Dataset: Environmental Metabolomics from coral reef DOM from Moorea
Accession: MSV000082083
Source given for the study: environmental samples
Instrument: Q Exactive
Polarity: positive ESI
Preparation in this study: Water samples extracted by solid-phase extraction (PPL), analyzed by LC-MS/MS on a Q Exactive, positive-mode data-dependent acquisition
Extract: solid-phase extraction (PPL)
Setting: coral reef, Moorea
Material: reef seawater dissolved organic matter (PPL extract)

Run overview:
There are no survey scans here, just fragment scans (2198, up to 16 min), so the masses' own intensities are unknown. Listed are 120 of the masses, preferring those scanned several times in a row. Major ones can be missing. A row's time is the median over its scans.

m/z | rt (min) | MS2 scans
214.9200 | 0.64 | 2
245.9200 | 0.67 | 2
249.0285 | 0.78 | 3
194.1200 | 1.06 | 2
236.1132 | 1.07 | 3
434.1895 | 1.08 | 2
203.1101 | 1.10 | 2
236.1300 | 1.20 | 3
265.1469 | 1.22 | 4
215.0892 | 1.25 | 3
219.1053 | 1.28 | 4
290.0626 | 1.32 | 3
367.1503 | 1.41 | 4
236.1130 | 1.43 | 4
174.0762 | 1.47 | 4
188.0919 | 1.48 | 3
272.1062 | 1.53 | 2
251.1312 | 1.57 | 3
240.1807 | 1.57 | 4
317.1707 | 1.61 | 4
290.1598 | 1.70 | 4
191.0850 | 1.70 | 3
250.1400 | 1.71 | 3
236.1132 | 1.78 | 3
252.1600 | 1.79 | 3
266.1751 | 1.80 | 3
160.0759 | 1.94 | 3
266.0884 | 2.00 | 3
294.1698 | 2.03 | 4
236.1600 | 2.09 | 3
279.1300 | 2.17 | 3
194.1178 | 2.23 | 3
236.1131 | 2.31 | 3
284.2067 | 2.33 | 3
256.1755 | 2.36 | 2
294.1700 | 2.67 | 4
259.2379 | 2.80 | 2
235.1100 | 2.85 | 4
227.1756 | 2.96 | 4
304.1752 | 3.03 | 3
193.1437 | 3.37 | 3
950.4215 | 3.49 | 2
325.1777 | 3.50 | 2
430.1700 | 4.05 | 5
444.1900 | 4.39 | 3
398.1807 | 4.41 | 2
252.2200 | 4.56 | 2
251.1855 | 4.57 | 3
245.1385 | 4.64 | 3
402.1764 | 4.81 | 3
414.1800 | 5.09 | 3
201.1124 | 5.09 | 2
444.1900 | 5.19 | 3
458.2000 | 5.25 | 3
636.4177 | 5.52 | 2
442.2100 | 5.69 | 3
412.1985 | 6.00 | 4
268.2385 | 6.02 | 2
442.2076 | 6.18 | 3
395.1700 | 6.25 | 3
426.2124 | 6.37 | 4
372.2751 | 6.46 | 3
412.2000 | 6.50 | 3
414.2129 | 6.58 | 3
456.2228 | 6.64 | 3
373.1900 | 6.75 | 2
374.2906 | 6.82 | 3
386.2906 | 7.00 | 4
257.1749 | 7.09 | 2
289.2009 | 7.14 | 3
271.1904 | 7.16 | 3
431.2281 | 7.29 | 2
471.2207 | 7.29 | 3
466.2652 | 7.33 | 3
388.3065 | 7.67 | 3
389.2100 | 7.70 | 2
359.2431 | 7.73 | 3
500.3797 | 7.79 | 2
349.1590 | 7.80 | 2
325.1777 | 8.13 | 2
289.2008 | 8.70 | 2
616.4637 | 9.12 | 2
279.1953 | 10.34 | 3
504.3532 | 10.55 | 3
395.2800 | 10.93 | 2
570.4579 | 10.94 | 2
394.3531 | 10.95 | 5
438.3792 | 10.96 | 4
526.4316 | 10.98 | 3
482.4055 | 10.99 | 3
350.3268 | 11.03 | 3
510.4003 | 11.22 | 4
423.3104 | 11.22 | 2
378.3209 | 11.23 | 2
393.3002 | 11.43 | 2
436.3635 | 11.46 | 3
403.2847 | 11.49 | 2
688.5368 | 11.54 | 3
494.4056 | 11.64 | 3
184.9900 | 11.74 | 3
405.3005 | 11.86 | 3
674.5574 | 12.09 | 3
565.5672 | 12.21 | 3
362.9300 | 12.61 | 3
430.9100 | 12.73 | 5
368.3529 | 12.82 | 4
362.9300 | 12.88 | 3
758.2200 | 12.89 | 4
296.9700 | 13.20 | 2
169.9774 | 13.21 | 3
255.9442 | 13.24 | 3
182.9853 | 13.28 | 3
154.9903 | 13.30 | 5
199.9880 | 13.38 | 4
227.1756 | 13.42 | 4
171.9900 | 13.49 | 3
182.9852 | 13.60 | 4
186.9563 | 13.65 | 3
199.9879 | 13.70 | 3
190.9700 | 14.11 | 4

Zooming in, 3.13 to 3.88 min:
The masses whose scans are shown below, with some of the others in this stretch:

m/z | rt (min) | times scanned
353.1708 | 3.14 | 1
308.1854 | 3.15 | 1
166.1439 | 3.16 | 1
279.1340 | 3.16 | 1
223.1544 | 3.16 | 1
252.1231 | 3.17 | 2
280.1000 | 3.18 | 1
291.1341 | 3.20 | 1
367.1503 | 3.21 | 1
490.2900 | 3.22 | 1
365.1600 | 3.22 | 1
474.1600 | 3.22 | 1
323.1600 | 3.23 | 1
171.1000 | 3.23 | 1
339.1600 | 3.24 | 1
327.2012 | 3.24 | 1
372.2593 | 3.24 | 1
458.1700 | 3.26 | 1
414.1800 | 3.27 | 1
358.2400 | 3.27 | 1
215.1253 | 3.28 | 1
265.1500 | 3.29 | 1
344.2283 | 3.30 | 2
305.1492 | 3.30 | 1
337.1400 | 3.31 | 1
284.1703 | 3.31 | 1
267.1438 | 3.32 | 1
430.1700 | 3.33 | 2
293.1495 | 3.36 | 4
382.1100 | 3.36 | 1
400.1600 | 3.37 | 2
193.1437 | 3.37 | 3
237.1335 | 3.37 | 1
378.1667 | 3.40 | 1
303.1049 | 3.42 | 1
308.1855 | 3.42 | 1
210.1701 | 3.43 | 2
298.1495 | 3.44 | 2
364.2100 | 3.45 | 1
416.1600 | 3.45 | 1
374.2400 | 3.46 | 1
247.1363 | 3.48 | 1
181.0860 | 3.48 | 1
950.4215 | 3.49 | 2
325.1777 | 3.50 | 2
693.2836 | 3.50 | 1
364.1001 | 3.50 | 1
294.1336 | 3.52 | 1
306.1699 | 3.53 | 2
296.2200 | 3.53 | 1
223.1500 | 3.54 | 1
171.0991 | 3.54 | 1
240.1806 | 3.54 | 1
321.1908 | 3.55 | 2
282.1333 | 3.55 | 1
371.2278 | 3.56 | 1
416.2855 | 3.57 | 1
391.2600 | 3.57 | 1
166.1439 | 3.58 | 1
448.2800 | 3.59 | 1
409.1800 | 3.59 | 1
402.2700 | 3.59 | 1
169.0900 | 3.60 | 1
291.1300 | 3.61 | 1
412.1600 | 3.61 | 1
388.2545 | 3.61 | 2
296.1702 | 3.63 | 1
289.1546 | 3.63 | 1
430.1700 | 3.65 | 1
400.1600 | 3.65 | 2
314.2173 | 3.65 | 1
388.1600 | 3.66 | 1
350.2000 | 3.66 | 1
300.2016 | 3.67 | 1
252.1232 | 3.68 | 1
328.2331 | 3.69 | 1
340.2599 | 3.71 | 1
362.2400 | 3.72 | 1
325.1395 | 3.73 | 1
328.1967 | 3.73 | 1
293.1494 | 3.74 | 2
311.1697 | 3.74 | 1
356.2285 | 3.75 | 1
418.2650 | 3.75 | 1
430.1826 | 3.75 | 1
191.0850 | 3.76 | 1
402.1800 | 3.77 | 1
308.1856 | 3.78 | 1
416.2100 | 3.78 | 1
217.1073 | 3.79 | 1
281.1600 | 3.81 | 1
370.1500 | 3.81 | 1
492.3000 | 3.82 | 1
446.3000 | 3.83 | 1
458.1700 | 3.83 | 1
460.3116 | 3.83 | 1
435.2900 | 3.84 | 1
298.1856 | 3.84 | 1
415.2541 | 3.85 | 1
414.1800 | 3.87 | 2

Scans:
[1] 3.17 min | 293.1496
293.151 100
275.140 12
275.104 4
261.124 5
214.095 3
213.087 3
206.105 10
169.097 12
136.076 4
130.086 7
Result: Ion formula C15H21N2O4+; adduct and structure open.
Fragment ions: 130.086: C6H12NO2+ loss of C9H9NO2 | 136.076: C8H10NO+ loss of C7H11NO3 | 169.097: C8H13N2O2+ loss of C7H8O2 | 206.105: C11H14N2O2+• | 213.087: C9H13N2O4+ loss of C6H8 | 214.095: C9H14N2O4+• | 261.124: C14H17N2O3+ loss of CH4O | 275.140: C15H19N2O3+ loss of H2O | 293.151: C15H21N2O4+ (precursor)

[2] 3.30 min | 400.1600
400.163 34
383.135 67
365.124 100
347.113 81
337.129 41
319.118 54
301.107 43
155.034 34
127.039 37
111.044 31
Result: Ion formula C18H26NO9+; adduct and structure open.
Fragment ions: 111.044: C6H7O2+ | 127.039: C6H7O3+ | 155.034: C7H7O4+ | 301.107: C17H17O5+ | 319.118: C17H19O6+ | 337.129: C17H21O7+ loss of CH5NO2 | 347.113: C18H19O7+ loss of 2 H2O + NH3 | 365.124: C18H21O8+ loss of H2O + NH3 | 383.135: C18H23O9+ loss of NH3 | 400.163: C18H26NO9+ (precursor)

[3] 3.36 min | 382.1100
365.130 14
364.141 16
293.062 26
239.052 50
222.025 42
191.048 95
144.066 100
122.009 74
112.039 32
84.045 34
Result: Ion C13H24N3O6S2+, likely [M+H]+ of C13H23N3O6S2; structure open.
Fragment ions: 84.045: C4H6NO+ | 112.039: C5H6NO2+ | 144.066: C6H10NO3+ | 191.048: C6H11N2O3S+ loss of C7H13NO3S | 222.025: C7H12NO3S2+ loss of C6H12N2O3 | 239.052: C7H15N2O3S2+ loss of C6H9NO3 | 293.062: C10H17N2O4S2+ loss of C3H7NO2

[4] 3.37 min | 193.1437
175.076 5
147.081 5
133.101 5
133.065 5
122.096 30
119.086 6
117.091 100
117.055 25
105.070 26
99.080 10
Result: Ion C9H21O4+, likely [M+H]+ of C9H20O4; structure open.
Fragment ions: 99.080: C6H11O+ | 105.070: C8H9+ | 117.091: C6H13O2+ loss of C3H8O2

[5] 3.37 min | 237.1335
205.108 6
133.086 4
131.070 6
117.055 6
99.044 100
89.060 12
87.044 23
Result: Ion C10H21O6+, likely [M+H]+ of C10H20O6; structure open. Class: Carboxylic acids and derivatives.
Fragment ions: 87.044: C4H7O2+ loss of C6H14O4 | 89.060: C4H9O2+ loss of C6H12O4 | 99.044: C5H7O2+ | 117.055: C5H9O3+ loss of C5H12O3 | 131.070: C6H11O3+ loss of C4H10O3 | 133.086: C6H13O3+ loss of C4H8O3 | 205.108: C9H17O5+ loss of CH4O
Ranked candidates for C10H20O6 [M+H]+: methyl 3-[2-[2-(2-hydroxyethoxy)ethoxy]ethoxy]propanoate, COC(=O)CCOCCOCCOCCO, p=7% | COCCOC(=O)CCOCCOCCO (in silico), p=4% | something else, p=89%

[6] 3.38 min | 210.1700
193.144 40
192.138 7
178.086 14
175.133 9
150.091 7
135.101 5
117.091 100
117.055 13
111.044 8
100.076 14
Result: Elutes with scan 4, and the two masses fit one molecule, C9H20O4, as [M+H]+ there and [M+NH4]+ here. So this ion is probably C9H24NO4+.
Fragment ions: 117.091: C6H13O2+ | 135.101: C6H15O3+ loss of C3H9NO | 175.133: C9H19O3+ loss of H2O + NH3 | 193.144: C9H21O4+ loss of NH3
Ranked candidates for C9H20O4 [M+NH4]+: 1-[2-(2-hydroxypropoxy)propoxy]propan-2-ol, CC(O)COCC(C)OCC(C)O, p=12% | 3-[3-(3-hydroxypropoxy)propoxy]propan-1-ol, OCCCOCCCOCCCO, p=8% | something else, p=80%

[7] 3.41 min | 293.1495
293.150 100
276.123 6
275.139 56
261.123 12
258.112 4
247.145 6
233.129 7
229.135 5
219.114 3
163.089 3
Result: Ion formula C15H21N2O4+; adduct and structure open.
Fragment ions: 219.114: C12H15N2O2+ loss of C3H6O2 | 233.129: C13H17N2O2+ loss of C2H4O2 | 258.112: C15H16NO3+ loss of H2O + NH3 | 261.123: C14H17N2O3+ loss of CH4O | 275.139: C15H19N2O3+ loss of H2O | 276.123: C15H18NO4+ loss of NH3 | 293.150: C15H21N2O4+ (precursor)

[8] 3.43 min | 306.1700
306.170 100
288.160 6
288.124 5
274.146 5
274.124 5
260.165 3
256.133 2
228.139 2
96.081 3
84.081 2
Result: Ion formula C17H24NO4+; adduct and structure open.
Fragment ions: 84.081: C5H10N+ | 96.081: C6H10N+ | 228.139: C15H18NO+ loss of C2H6O3 | 256.133: C16H18NO2+ | 260.165: C16H22NO2+ loss of CH2O2 | 288.160: C17H22NO3+ loss of H2O | 306.170: C17H24NO4+ (precursor)

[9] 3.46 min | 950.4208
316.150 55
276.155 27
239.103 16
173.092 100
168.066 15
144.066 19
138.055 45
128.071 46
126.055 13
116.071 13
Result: Ion C39H64N7O20+, likely [M+H]+ of C39H63N7O20; structure open.
Fragment ions: 116.071: C5H10NO2+ | 126.055: C6H8NO2+ | 128.071: C6H10NO2+ | 138.055: C7H8NO2+ | 144.066: C6H10NO3+ | 168.066: C8H10NO3+ | 173.092: C7H13N2O3+ | 239.103: C11H15N2O4+ | 276.155: C11H22N3O5+ | 316.150: C13H22N3O6+

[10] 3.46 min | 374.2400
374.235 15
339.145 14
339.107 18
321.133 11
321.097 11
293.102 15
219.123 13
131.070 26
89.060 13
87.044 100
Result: Small ions: 131.070 C6H11O3+, 89.060 C4H9O2+, 87.044 C4H7O2+.

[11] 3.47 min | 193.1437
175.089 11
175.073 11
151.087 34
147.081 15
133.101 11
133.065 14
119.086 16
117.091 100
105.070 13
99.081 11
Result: Ion C9H21O4+, likely [M+H]+ of C9H20O4; structure open.
Fragment ions: 99.081: C6H11O+ | 105.070: C8H9+ | 117.091: C6H13O2+ loss of C3H8O2

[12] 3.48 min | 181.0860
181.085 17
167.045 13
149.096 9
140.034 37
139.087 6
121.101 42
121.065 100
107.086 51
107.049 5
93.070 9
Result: Ion C10H13O3+, likely [M+H]+ of C10H12O3; structure open.
Fragment ions: 93.070: C7H9+ loss of C3H4O3 | 107.049: C7H7O+ loss of C3H6O2 | 107.086: C8H11+ loss of C2H2O3 | 121.065: C8H9O+ loss of C2H4O2 | 181.085: C10H13O3+ (precursor)

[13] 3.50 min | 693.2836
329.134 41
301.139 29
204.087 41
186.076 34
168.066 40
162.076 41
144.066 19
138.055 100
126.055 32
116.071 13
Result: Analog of (NAG)(anNAM)-Ae (CC(=O)NC1C(OC2C3COC(O3)C(NC(C)=O)C2OC(C)C(=O)NC(C)C(=O)NC(CCC(=O)O)C(=O)O)OC(CO)C(O)C1O); mass difference +14.0157, +CH2. 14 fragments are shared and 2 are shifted. So [M+H]+ of C28H44N4O16. Likely change: one more CH2 (methylated form or homolog).
Fragment ions: 116.071: C5H10NO2+ | 126.055: C6H8NO2+ | 138.055: C7H8NO2+ | 144.066: C6H10NO3+ | 162.076: C6H12NO4+ | 168.066: C8H10NO3+ | 186.076: C8H12NO4+ | 204.087: C8H14NO5+ | 301.139: C13H21N2O6+ | 329.134: C14H21N2O7+

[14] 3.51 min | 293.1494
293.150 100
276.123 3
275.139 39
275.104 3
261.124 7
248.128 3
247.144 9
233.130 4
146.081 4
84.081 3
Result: Ion formula C15H21N2O4+; adduct and structure open.
Fragment ions: 84.081: C5H10N+ | 146.081: C6H12NO3+ loss of C9H9NO | 247.144: C14H19N2O2+ loss of CH2O2 | 248.128: C14H18NO3+ loss of CH3NO | 261.124: C14H17N2O3+ loss of CH4O | 275.139: C15H19N2O3+ loss of H2O | 276.123: C15H18NO4+ loss of NH3 | 293.150: C15H21N2O4+ (precursor)

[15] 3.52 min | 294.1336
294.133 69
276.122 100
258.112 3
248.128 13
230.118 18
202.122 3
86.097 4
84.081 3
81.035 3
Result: Ion C15H20NO5+, likely [M+H]+ of C15H19NO5; structure open.
Fragment ions: 230.118: C14H16NO2+ loss of CH2O2 + H2O | 248.128: C14H18NO3+ loss of CH2O2 | 276.122: C15H18NO4+ loss of H2O | 294.133: C15H20NO5+ (precursor)

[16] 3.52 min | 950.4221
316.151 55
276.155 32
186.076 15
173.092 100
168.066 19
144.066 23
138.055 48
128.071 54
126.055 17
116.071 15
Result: Ion C39H64N7O20+, likely [M+H]+ of C39H63N7O20; structure open.
Fragment ions: 116.071: C5H10NO2+ | 126.055: C6H8NO2+ | 128.071: C6H10NO2+ | 138.055: C7H8NO2+ | 144.066: C6H10NO3+ | 168.066: C8H10NO3+ | 173.092: C7H13N2O3+ | 186.076: C8H12NO4+ | 276.155: C11H22N3O5+

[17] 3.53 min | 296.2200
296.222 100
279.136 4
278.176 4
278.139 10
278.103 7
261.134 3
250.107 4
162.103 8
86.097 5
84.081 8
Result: Tentative composition C17H30NO3+.

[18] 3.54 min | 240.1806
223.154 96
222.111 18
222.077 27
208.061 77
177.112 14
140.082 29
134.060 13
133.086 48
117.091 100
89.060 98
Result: Ion formula C10H26NO5+; adduct and structure open. Another ion of the same compound would help confirm this.
Fragment ions: 89.060: C4H9O2+ | 117.091: C6H13O2+ | 177.112: C8H17O4+ | 223.154: C10H23O5+ loss of NH3

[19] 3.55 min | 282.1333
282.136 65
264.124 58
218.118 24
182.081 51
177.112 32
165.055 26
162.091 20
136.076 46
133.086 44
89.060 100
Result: Ion C14H20NO5+, likely [M+H]+ of C14H19NO5; structure open. Class: Carboxylic acids and derivatives.
Fragment ions: 89.060: C4H9O2+ loss of C10H11NO3 | 133.086: C6H13O3+ loss of C8H7NO2 | 136.076: C8H10NO+ loss of C6H10O4 | 162.091: C10H12NO+ loss of C4H8O4 | 165.055: C9H9O3+ loss of C5H11NO2 | 177.112: C8H17O4+ loss of C6H3NO | 182.081: C9H12NO3+ loss of C5H8O2 | 218.118: C13H16NO2+ loss of CH2O2 + H2O | 264.124: C14H18NO4+ loss of H2O | 282.136: C14H20NO5+ (precursor)

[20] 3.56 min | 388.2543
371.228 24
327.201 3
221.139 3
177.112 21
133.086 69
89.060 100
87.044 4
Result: [M+NH4]+ of C16H34O9: Octaethylene glycol, OCCOCCOCCOCCOCCOCCOCCOCCO.
Fragment ions: 87.044: C4H7O2+ | 89.060: C4H9O2+ | 133.086: C6H13O3+ | 177.112: C8H17O4+ | 371.228: C16H35O9+ loss of NH3
Ranked candidates for C16H34O9 [M+NH4]+: Octaethylene glycol, OCCOCCOCCOCCOCCOCCOCCOCCO, p=91% | something else, p=9%

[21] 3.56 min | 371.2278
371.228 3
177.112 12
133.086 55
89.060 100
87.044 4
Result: Appears at about the same time as scan 20, and together they fit one molecule, C16H34O9, as [M+NH4]+ there and [M+H]+ here. That would make the ion C16H35O9+.
Fragment ions: 89.060: C4H9O2+ | 133.086: C6H13O3+ | 177.112: C8H17O4+ loss of C8H18O5 | 371.228: C16H35O9+ (precursor)

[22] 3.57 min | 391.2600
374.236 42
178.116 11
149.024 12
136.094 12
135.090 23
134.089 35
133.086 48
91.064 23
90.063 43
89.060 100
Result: Small ions: 133.086 C6H13O3+, 89.060 C4H9O2+. Often a marker: 133.086 (polyethylene glycol unit), 89.060 (polyethylene glycol unit); isomers are possible.

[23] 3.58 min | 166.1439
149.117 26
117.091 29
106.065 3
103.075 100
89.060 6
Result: Ion C7H20NO3+, likely [M+NH4]+ of C7H16O3; structure open.
Fragment ions: 89.060: C4H9O2+ | 103.075: C5H11O2+ | 117.091: C6H13O2+ | 149.117: C7H17O3+ loss of NH3
Ranked candidates for C7H16O3 [M+NH4]+: 1-ethoxy-2-(2-methoxyethoxy)ethane, CCOCCOCCOC, p=7% | 1-ethoxy-2,3-dimethoxypropane, CCOCC(COC)OC, p=3% | something else, p=90%

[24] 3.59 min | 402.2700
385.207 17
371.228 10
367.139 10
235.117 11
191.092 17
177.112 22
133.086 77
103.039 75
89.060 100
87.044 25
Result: Tentatively COCCOCCOCCOCCOCCOCCOCCOCCO (C17H36O9, [M+NH4]+).
Fragment ions: 87.044: C4H7O2+ | 89.060: C4H9O2+ | 103.039: C4H7O3+ | 133.086: C6H13O3+ | 177.112: C8H17O4+ | 191.092: C8H15O5+ | 371.228: C16H35O9+ loss of CH5N
Ranked candidates for C17H36O9 [M+NH4]+: COCCOCCOCCOCCOCCOCCOCCOCCO, p=55% | something else, p=45%

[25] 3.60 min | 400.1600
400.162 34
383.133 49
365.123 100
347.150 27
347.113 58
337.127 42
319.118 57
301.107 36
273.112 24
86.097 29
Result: Ion formula C18H26NO9+; adduct and structure open.
Fragment ions: 273.112: C16H17O4+ | 301.107: C17H17O5+ | 319.118: C17H19O6+ | 347.113: C18H19O7+ loss of 2 H2O + NH3 | 365.123: C18H21O8+ loss of H2O + NH3 | 383.133: C18H23O9+ loss of NH3 | 400.162: C18H26NO9+ (precursor)

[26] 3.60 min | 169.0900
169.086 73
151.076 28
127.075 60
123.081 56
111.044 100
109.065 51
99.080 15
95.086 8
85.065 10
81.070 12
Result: Unassigned.

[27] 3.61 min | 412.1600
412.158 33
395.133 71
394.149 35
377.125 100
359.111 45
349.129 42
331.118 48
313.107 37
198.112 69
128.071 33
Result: Ion formula C19H26NO9+; adduct and structure open.
Fragment ions: 198.112: C10H16NO3+ | 313.107: C18H17O5+ | 331.118: C18H19O6+ | 349.129: C18H21O7+ loss of CH5NO2 | 377.125: C19H21O8+ loss of H2O + NH3 | 394.149: C19H24NO8+ loss of H2O | 412.158: C19H26NO9+ (precursor)

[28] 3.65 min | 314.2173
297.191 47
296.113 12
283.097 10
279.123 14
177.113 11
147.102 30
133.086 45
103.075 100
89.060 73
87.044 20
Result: Ion C13H32NO7+, likely [M+NH4]+ of C13H28O7; structure open.
Fragment ions: 87.044: C4H7O2+ | 89.060: C4H9O2+ | 103.075: C5H11O2+ | 133.086: C6H13O3+ | 147.102: C7H15O3+ | 297.191: C13H29O7+ loss of NH3
Ranked candidates for C13H28O7 [M+NH4]+: hexaethylene glycol monomethyl ether, COCCOCCOCCOCCOCCOCCO, p=46% | something else, p=54%

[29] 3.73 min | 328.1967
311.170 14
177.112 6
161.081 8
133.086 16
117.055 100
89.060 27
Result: [M+NH4]+ of C13H26O8, probably COC(=O)COCCOCCOCCOCCOCCO. Class: Carboxylic acids and derivatives.
Fragment ions: 89.060: C4H9O2+ | 117.055: C5H9O3+ | 133.086: C6H13O3+ loss of C7H17NO5 | 161.081: C7H13O4+ | 177.112: C8H17O4+ loss of C5H13NO4 | 311.170: C13H27O8+ loss of NH3
Ranked candidates for C13H26O8 [M+NH4]+: COC(=O)COCCOCCOCCOCCOCCO, p=73% | something else, p=27%

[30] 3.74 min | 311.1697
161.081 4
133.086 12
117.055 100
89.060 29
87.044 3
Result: Elutes with scan 29, and together they fit one molecule, C13H26O8, as [M+NH4]+ there and [M+H]+ here. That would make the ion C13H27O8+.
Fragment ions: 89.060: C4H9O2+ | 117.055: C5H9O3+ loss of C8H18O5 | 133.086: C6H13O3+ loss of C7H14O5 | 161.081: C7H13O4+ loss of C6H14O4

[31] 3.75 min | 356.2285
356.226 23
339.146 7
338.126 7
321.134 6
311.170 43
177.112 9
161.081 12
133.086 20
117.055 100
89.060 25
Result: Ion C15H34NO8+, likely [M+NH4]+ of C15H30O8; structure open.
Fragment ions: 89.060: C4H9O2+ | 117.055: C5H9O3+ | 133.086: C6H13O3+ | 161.081: C7H13O4+ | 177.112: C8H17O4+ loss of C7H17NO4 | 311.170: C13H27O8+ loss of C2H7N | 356.226: C15H34NO8+ (precursor)

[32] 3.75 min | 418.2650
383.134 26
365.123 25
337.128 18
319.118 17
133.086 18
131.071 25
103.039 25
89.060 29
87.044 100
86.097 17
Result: Tentative composition C17H40NO10+.
Fragment ions: 87.044: C4H7O2+ | 89.060: C4H9O2+ | 103.039: C4H7O3+ | 131.071: C6H11O3+ | 133.086: C6H13O3+

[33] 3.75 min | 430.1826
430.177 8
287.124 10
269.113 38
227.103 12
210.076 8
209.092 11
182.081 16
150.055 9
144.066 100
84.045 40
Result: Tentative composition C18H28N3O9+.
Fragment ions: 84.045: C4H6NO+ | 144.066: C6H10NO3+ | 150.055: C8H8NO2+ | 182.081: C9H12NO3+ | 209.092: C10H13N2O3+ | 210.076: C10H12NO4+ | 227.103: C10H15N2O4+ | 269.113: C12H17N2O5+ loss of C6H11NO4 | 287.124: C12H19N2O6+ loss of C6H9NO3

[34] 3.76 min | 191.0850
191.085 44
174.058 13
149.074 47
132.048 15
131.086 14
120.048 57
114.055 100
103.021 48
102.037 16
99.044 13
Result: Ion formula C7H15N2O2S+; adduct and structure open.
Fragment ions: 99.044: C5H7O2+ loss of C2H8N2S | 102.037: C4H8NS+ loss of C3H7NO2 | 103.021: C4H7OS+ loss of C3H8N2O | 114.055: C5H8NO2+ loss of C2H7NS | 120.048: C4H10NOS+ loss of C3H5NO | 132.048: C5H10NOS+ loss of C2H5NO | 149.074: C5H13N2OS+ loss of C2H2O | 174.058: C7H12NO2S+ loss of NH3 | 191.085: C7H15N2O2S+ (precursor)

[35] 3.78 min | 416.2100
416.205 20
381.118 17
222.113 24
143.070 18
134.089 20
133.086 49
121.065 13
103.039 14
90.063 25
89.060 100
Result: Small ions: 143.070 C7H11O3+, 133.086 C6H13O3+, 121.065 C8H9O+, 103.039 C4H7O3+, 89.060 C4H9O2+. Often a marker: 133.086 (polyethylene glycol unit), 89.060 (polyethylene glycol unit); isomers are possible. Tentative formulas, best first: C20H34NO6S+, score 0.18.

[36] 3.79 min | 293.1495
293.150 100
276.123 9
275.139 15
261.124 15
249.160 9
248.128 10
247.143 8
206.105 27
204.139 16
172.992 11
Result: Ion formula C15H21N2O4+; adduct and structure open.
Fragment ions: 204.139: C13H18NO+ loss of C2H3NO3 | 206.105: C11H14N2O2+• | 247.143: C14H19N2O2+ loss of CH2O2 | 248.128: C14H18NO3+ loss of CH3NO | 249.160: C14H21N2O2+ loss of CO2 | 261.124: C14H17N2O3+ loss of CH4O | 275.139: C15H19N2O3+ loss of H2O | 276.123: C15H18NO4+ loss of NH3 | 293.150: C15H21N2O4+ (precursor)

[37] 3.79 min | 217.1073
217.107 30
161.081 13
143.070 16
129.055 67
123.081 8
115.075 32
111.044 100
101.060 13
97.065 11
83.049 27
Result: Ion formula C10H17O5+; adduct and structure open.
Fragment ions: 83.049: C5H7O+ loss of C5H10O4 | 97.065: C6H9O+ loss of C4H8O4 | 101.060: C5H9O2+ loss of C5H8O3 | 111.044: C6H7O2+ loss of C4H10O3 | 115.075: C6H11O2+ loss of C4H6O3 | 123.081: C8H11O+ loss of C2H6O4 | 129.055: C6H9O3+ loss of C4H8O2 | 143.070: C7H11O3+ loss of C3H6O2 | 161.081: C7H13O4+ loss of C3H4O | 217.107: C10H17O5+ (precursor)

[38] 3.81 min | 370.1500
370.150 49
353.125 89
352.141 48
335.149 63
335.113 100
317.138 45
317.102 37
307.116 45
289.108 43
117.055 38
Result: Ion formula C17H24NO8+; adduct and structure open.
Fragment ions: 117.055: C5H9O3+ | 289.108: C16H17O5+ | 317.102: C17H17O6+ loss of 2 H2O + NH3 | 335.113: C17H19O7+ loss of H2O + NH3 | 353.125: C17H21O8+ loss of NH3 | 370.150: C17H24NO8+ (precursor)

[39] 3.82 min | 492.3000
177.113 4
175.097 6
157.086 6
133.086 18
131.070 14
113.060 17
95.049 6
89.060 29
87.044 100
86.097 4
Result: Tentatively OCCOCCOCCOCCOCCOOCCOCCOCCOCCOCCO or a related isomer (C20H42O12, [M+NH4]+).
Fragment ions: 87.044: C4H7O2+ | 89.060: C4H9O2+ | 95.049: C6H7O+ | 113.060: C6H9O2+ | 131.070: C6H11O3+ | 133.086: C6H13O3+ | 157.086: C8H13O3+ | 175.097: C8H15O4+
Ranked candidates for C20H42O12 [M+NH4]+: OCCOCCOCCOCCOCCOOCCOCCOCCOCCOCCO, p=20% | something else, p=80%

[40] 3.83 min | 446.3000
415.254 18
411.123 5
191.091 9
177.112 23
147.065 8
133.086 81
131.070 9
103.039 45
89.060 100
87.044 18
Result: Small ions: 147.065 C6H11O4+, 133.086 C6H13O3+, 131.070 C6H11O3+, 103.039 C4H7O3+, 89.060 C4H9O2+, 87.044 C4H7O2+. Often a marker: 133.086 (polyethylene glycol unit), 89.060 (polyethylene glycol unit); isomers are possible.

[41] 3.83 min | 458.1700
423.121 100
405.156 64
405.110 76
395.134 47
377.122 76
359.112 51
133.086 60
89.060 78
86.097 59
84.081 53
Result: Small ions: 133.086 C6H13O3+, 89.060 C4H9O2+, 86.097 C5H12N+, 84.081 C5H10N+. Often a marker: 133.086 (polyethylene glycol unit), 89.060 (polyethylene glycol unit), 86.097 (leucine or isoleucine immonium); isomers are possible.

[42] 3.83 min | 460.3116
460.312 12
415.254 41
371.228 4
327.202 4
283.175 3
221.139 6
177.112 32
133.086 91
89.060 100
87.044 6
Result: Tentatively PEG-10EO, CCOCCOCCOCCOCCOCCOCCOCCOCCOCCO (C20H42O10, [M+NH4]+). Class: Organooxygen compounds.
Fragment ions: 87.044: C4H7O2+ | 89.060: C4H9O2+ | 133.086: C6H13O3+ | 177.112: C8H17O4+ | 221.139: C10H21O5+ | 415.254: C18H39O10+ loss of C2H7N | 460.312: C20H46NO10+ (precursor)
Ranked candidates for C20H42O10 [M+NH4]+: PEG-10EO, CCOCCOCCOCCOCCOCCOCCOCCOCCOCCO, p=55% | something else, p=45%

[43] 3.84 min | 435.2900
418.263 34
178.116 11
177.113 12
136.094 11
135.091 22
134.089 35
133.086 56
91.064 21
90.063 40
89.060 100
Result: Losses from the precursor: NH3 to 418.263. Small ions: 133.086 C6H13O3+, 89.060 C4H9O2+. Often a marker: 133.086 (polyethylene glycol unit), 89.060 (polyethylene glycol unit); isomers are possible.

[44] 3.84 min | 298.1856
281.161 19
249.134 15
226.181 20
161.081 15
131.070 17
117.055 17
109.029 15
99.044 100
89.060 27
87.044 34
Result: Tentative composition C12H28NO7+.
Fragment ions: 87.044: C4H7O2+ | 89.060: C4H9O2+ | 99.044: C5H7O2+ | 109.029: C6H5O2+ | 117.055: C5H9O3+ | 131.070: C6H11O3+ | 161.081: C7H13O4+ | 249.134: C11H21O6+

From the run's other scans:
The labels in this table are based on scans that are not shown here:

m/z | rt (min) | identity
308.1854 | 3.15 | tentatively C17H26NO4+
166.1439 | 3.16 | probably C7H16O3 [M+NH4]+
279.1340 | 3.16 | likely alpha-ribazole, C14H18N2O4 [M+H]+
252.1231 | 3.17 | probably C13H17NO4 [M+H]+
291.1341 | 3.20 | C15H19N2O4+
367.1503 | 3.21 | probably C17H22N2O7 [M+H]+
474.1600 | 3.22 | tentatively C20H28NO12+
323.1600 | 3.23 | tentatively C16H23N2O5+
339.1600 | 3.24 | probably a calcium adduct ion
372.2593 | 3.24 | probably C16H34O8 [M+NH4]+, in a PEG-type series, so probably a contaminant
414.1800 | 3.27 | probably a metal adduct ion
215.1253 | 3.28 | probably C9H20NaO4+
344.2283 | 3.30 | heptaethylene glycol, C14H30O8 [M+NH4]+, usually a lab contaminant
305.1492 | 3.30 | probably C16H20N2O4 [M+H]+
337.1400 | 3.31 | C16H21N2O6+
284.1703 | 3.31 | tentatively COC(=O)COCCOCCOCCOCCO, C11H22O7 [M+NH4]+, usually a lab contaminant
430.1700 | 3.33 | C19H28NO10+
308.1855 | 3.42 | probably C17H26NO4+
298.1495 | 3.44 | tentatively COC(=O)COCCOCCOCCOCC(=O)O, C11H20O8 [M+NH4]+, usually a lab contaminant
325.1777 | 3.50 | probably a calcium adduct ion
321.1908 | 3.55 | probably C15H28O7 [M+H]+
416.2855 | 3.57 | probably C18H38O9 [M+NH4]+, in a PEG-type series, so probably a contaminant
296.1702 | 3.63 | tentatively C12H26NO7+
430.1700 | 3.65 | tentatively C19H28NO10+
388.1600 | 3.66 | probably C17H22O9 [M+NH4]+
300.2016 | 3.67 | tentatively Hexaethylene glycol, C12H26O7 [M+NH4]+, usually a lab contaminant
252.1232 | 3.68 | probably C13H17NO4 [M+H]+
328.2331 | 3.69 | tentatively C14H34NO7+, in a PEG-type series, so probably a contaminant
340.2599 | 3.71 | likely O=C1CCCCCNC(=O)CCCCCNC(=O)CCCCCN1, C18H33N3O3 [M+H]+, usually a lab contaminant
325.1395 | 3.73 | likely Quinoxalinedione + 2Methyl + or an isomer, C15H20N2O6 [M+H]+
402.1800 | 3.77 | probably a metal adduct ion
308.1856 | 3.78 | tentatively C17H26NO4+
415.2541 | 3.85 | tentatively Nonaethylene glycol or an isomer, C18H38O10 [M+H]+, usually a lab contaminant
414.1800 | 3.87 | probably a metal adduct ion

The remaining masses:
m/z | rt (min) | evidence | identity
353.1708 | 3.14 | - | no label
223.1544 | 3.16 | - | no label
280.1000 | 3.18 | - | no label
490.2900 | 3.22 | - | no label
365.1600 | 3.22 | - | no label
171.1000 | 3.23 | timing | probably [M+Na]+ of the molecule that gives 166.1439 (C7H16O3)
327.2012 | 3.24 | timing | probably [M+H]+ of the molecule that gives 344.2283 (heptaethylene glycol), usually a lab contaminant
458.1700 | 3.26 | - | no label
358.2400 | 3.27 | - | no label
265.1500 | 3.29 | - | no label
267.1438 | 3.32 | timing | probably [M+H]+ of the molecule that gives 284.1703 (tentatively COC(=O)COCCOCCOCCOCCO), usually a lab contaminant
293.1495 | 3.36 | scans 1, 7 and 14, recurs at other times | C15H21N2O4+ (perhaps background, or a peak's tail)
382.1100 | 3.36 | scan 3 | probably C13H23N3O6S2 [M+H]+
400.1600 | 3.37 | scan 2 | C18H26NO9+
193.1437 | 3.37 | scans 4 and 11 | probably C9H20O4 [M+H]+
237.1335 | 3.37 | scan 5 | probably C10H20O6 [M+H]+
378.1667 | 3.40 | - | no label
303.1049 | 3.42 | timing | probably [M+Na]+ of the molecule that gives 298.1495 (tentatively COC(=O)COCCOCCOCCOCC(=O)O), usually a lab contaminant
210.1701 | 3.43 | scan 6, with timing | probably [M+NH4]+ of the molecule that gives 193.1437 (C9H20O4)
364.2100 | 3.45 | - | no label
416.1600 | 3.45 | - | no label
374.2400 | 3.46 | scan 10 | no label
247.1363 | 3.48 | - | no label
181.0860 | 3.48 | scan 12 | probably C10H12O3 [M+H]+
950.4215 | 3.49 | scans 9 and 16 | probably C39H63N7O20 [M+H]+
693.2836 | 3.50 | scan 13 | probably C28H44N4O16 [M+H]+
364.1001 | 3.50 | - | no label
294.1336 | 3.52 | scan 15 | probably C15H19NO5 [M+H]+
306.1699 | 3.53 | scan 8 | C17H24NO4+
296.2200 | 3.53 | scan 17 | tentatively C17H30NO3+
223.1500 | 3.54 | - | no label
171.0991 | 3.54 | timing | probably [M+Na]+ of the molecule that gives 166.1439 (C7H16O3)
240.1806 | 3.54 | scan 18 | probably C10H26NO5+
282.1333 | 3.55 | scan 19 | probably C14H19NO5 [M+H]+
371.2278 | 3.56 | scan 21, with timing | probably [M+H]+ of the molecule that gives 388.2545 (Octaethylene glycol), usually a lab contaminant
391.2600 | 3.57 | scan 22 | no label
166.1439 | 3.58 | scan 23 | probably C7H16O3 [M+NH4]+
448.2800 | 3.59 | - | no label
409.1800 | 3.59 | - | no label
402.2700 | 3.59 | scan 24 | tentatively COCCOCCOCCOCCOCCOCCOCCOCCO, C17H36O9 [M+NH4]+, usually a lab contaminant
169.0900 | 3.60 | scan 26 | no label
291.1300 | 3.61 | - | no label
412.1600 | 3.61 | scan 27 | C19H26NO9+
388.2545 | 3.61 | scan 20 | Octaethylene glycol, C16H34O9 [M+NH4]+, usually a lab contaminant
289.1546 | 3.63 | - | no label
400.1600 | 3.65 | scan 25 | C18H26NO9+
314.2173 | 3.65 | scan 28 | probably C13H28O7 [M+NH4]+
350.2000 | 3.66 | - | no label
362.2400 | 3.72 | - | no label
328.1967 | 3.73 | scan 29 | likely COC(=O)COCCOCCOCCOCCOCCO, C13H26O8 [M+NH4]+, usually a lab contaminant
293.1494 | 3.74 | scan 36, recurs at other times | C15H21N2O4+ (perhaps background, or a peak's tail)
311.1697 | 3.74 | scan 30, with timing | probably [M+H]+ of the molecule that gives 328.1967 (likely COC(=O)COCCOCCOCCOCCOCCO), usually a lab contaminant
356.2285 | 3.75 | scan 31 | probably C15H30O8 [M+NH4]+
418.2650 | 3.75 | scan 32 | tentatively C17H40NO10+
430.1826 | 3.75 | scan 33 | tentatively C18H28N3O9+
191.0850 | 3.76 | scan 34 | C7H15N2O2S+
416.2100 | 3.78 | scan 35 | no label
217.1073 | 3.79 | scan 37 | C10H17O5+
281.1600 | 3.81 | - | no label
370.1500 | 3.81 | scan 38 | C17H24NO8+
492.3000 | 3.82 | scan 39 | tentatively OCCOCCOCCOCCOCCOOCCOCCOCCOCCOCCO or an isomer, C20H42O12 [M+NH4]+, usually a lab contaminant
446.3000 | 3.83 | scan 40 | no label
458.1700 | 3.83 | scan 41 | no label
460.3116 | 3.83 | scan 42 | tentatively PEG-10EO, C20H42O10 [M+NH4]+, usually a lab contaminant
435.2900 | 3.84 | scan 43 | no label
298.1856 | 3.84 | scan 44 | tentatively C12H28NO7+, in a PEG-type series, so probably a contaminant

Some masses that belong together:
- At 3.16 min, 2 masses probably come from one molecule, C7H16O3: 166.1439 [M+NH4]+ and 171.1000 [M+Na]+.
- At 3.30 min, 2 masses probably come from one molecule, heptaethylene glycol (C14H30O8), usually a lab contaminant: 344.2283 [M+NH4]+ and 327.2012 [M+H]+.
- At 3.31 min, 2 masses probably come from one molecule, tentatively COC(=O)COCCOCCOCCOCCO (C11H22O7), usually a lab contaminant: 284.1703 [M+NH4]+ and 267.1438 [M+H]+.
- At 3.37 min, 2 masses probably come from one molecule, C9H20O4: 193.1437 [M+H]+ and 210.1701 [M+NH4]+.
- At 3.44 min, 2 masses probably come from one molecule, tentatively COC(=O)COCCOCCOCCOCC(=O)O (C11H20O8), usually a lab contaminant: 298.1495 [M+NH4]+ and 303.1049 [M+Na]+.
- At 3.58 min, 2 masses probably come from one molecule, C7H16O3: 166.1439 [M+NH4]+ and 171.0991 [M+Na]+.
- At 3.61 min, 2 masses probably come from one molecule, Octaethylene glycol (C16H34O9), usually a lab contaminant: 388.2545 [M+NH4]+ and 371.2278 [M+H]+.
- At 3.73 min, 2 masses probably come from one molecule, likely COC(=O)COCCOCCOCCOCCOCCO (C13H26O8), usually a lab contaminant: 328.1967 [M+NH4]+ and 311.1697 [M+H]+.